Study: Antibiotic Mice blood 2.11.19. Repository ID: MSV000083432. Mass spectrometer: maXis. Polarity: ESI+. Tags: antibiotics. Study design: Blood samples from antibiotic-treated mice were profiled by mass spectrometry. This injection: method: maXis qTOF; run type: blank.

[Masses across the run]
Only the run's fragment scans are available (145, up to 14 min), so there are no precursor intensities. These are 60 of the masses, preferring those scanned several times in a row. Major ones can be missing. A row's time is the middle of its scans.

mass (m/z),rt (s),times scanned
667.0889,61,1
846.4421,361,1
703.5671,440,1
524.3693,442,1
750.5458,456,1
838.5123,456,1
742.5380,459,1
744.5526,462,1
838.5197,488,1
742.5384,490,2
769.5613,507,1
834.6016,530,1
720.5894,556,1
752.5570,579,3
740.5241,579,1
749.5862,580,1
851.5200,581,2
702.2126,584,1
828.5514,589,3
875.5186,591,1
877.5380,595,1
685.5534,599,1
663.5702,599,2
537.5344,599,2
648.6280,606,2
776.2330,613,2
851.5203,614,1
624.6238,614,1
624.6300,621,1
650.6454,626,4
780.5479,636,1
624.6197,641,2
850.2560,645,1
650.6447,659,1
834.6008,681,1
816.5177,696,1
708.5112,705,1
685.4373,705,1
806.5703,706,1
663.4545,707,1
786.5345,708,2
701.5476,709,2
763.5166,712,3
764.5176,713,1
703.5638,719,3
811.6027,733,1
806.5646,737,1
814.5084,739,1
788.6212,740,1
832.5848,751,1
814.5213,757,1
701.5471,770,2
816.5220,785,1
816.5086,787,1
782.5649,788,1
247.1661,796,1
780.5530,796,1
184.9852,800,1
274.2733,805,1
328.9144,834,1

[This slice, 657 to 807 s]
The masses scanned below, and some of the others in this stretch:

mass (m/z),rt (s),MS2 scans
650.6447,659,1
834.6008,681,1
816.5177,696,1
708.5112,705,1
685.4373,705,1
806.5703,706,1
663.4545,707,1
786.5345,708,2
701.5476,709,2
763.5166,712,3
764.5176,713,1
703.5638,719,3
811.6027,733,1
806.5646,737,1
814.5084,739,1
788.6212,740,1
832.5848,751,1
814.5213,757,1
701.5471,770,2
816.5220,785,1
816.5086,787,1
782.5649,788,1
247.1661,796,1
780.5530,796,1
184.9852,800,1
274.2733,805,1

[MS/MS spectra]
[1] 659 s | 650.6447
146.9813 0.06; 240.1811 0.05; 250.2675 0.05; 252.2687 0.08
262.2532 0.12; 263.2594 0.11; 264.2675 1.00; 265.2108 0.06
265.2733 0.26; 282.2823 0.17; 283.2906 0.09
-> A weak lead: Cer 42:1;O2, C42H83NO3, [M+H]+. A better scan would help confirm this. Estimated probability 0.67.
Peak formulas, by exact mass:
- 252.2687 C17H34N+
- 262.2532 C18H32N+
- 264.2675 C18H34N+

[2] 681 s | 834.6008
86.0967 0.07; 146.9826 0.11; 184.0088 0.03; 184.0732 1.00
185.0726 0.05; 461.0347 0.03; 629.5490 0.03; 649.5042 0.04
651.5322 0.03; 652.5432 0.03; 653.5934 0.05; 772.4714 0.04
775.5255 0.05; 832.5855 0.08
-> [M+H]+ of PC 40:6, C48H84NO8P. Estimated probability 0.94.
Peak formulas, by exact mass:
- 86.0967 C5H12N+
- 146.9826 C4H4O4P+
- 775.5255 C45H76O8P+

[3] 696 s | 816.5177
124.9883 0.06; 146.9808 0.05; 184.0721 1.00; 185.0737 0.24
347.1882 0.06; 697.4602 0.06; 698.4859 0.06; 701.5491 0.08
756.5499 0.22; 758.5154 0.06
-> Probably PC 38:9;O, C46H74NO9P, as [M+H]+. Estimated probability 0.80.
Peak formulas, by exact mass:
- 698.4859 C42H69NO5P+

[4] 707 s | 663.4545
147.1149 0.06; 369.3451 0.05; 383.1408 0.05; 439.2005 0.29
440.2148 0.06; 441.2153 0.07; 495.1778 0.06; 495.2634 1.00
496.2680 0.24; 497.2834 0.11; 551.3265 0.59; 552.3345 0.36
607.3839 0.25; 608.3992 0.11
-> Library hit: Tris(2,4-di-tert-butylphenyl)phosphate; C42H63O4P; [M+H]+; CC(C)(C)c1ccc(OP(=O)(Oc2ccc(C(C)(C)C)cc2C(C)(C)C)Oc2ccc(C(C)(C)C)cc2C(C)(C)C)c(C(C)(C)C)c1. Compound class: Organic acids and derivatives > Organic phosphoric acids and derivatives.
Peak formulas, by exact mass:
- 383.1408 C22H24O4P+
- 439.2005 C26H32O4P+
- 441.2153 C26H34O4P+
- 495.2634 C30H40O4P+
- 551.3265 C34H48O4P+

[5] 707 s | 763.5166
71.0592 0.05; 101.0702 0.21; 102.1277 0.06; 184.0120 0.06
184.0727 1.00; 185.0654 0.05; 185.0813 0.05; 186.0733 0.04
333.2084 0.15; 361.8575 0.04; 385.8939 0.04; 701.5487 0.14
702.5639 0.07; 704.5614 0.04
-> By mass alone: 102.1277 C6H16N+, 101.0702 C4H9N2O+.

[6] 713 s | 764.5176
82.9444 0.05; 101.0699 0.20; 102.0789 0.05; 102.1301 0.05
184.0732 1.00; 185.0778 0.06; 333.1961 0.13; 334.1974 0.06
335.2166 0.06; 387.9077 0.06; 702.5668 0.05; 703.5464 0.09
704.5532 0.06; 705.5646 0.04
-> The ion is C43H75NO8P+. Estimated probability 0.91. Class: Glycerophospholipids.

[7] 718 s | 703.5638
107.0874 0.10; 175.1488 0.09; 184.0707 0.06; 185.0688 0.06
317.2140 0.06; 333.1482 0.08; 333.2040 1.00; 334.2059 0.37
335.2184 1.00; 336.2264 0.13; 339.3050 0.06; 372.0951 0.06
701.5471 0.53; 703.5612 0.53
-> Likely formula C45H76O4 ([M+Na]+, ion C45H76NaO4+). A better scan would help confirm this. Estimated probability 0.70.
Peak formulas, by exact mass:
- 175.1488 C13H19+
- 339.3050 C25H39+
- 703.5612 precursor

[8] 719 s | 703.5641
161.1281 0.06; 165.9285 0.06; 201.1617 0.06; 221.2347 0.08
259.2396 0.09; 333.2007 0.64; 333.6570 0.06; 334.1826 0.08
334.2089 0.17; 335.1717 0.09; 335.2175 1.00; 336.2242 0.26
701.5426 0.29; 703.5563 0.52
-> A weak lead: CE 18:2;O2, C45H76O4, [M+Na]+. Estimated probability 0.50.
Peak formulas, by exact mass:
- 333.2007 C18H30NaO4+
- 335.2175 C18H32NaO4+
- 703.5563 precursor

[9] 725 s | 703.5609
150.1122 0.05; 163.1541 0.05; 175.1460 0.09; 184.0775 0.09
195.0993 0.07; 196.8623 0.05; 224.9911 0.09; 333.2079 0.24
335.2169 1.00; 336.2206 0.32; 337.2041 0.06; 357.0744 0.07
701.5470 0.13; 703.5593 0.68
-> A weak lead: CE 18:2;O2, C45H76O4, [M+Na]+. Estimated probability 0.50.
Peak formulas, by exact mass:
- 195.0993 C9H16NaO3+
- 333.2079 C20H29O4+
- 335.2169 C18H32NaO4+
- 703.5593 precursor

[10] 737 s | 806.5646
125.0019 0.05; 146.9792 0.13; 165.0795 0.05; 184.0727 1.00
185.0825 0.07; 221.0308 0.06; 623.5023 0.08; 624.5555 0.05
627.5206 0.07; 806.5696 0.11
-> Likely formula C46H80NO8P ([M+H]+, ion C46H81NO8P+). Estimated probability 0.90. Class: Glycerophospholipids.
Peak formulas, by exact mass:
- 624.5555 C38H74NO5+
- 806.5696 precursor

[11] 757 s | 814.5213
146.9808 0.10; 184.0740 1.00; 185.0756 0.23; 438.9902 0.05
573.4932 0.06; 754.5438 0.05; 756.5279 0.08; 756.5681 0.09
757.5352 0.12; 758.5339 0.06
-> Tentative composition C43H77NO11P+. Estimated probability 0.68. Class: Glycerophospholipids.

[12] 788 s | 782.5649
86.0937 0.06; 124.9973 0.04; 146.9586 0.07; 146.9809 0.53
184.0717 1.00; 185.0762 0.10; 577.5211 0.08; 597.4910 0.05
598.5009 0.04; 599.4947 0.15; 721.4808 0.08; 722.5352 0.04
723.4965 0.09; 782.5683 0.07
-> The ion is C42H82NNaO8P+. Estimated probability 0.97. Class: Glycerophospholipids.
Peak formulas, by exact mass:
- 146.9809 C2H5NaO4P+
- 723.4965 C39H73NaO8P+
- 782.5683 precursor

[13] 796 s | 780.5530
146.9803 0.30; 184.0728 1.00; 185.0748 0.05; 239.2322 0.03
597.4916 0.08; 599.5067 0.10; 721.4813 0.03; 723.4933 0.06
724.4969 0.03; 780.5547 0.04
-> [M+H]+ of PC 36:5, C44H78NO8P. Estimated probability 0.95.
Peak formulas, by exact mass:
- 723.4933 C41H72O8P+
- 780.5547 precursor

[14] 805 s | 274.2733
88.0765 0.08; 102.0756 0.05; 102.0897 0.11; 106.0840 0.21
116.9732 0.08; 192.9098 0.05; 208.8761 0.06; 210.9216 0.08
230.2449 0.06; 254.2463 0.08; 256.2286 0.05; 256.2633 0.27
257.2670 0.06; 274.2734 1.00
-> The ion is C16H36NO2+.

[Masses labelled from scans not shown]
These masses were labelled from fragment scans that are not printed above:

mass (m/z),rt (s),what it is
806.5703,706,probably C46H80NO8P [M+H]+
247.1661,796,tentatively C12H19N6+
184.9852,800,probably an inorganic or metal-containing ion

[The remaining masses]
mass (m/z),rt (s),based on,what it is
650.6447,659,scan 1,"tentatively Cer 42:1;O2, C42H83NO3 [M+H]+"
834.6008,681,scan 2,"PC 40:6, C48H84NO8P [M+H]+"
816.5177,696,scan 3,"likely PC 38:9;O, C46H74NO9P [M+H]+"
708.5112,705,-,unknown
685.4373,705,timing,"probably [M+Na]+ of the molecule that gives 663.4545 (putatively Tris(2,4-di-tert-butylphenyl)phosphate), usually a lab contaminant"
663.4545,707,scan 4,"putatively Tris(2,4-di-tert-butylphenyl)phosphate, C42H63O4P [M+H]+, usually a lab contaminant"
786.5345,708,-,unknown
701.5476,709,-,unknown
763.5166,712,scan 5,unknown
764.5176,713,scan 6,C43H75NO8P+
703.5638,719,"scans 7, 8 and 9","tentatively CE 18:2;O2, C45H76O4 [M+Na]+"
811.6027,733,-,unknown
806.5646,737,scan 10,probably C46H80NO8P [M+H]+
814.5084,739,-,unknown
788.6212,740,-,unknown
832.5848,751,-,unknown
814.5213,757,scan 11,tentatively C43H77NO11P+
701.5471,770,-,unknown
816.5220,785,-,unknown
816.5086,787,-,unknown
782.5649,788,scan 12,C42H82NNaO8P+
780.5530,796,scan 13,"PC 36:5, C44H78NO8P [M+H]+"
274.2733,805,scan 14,probably C16H36NO2+

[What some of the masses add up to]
- At 707 s, 2 masses probably come from one molecule, putatively Tris(2,4-di-tert-butylphenyl)phosphate (C42H63O4P), usually a lab contaminant: 663.4545 [M+H]+ and 685.4373 [M+Na]+.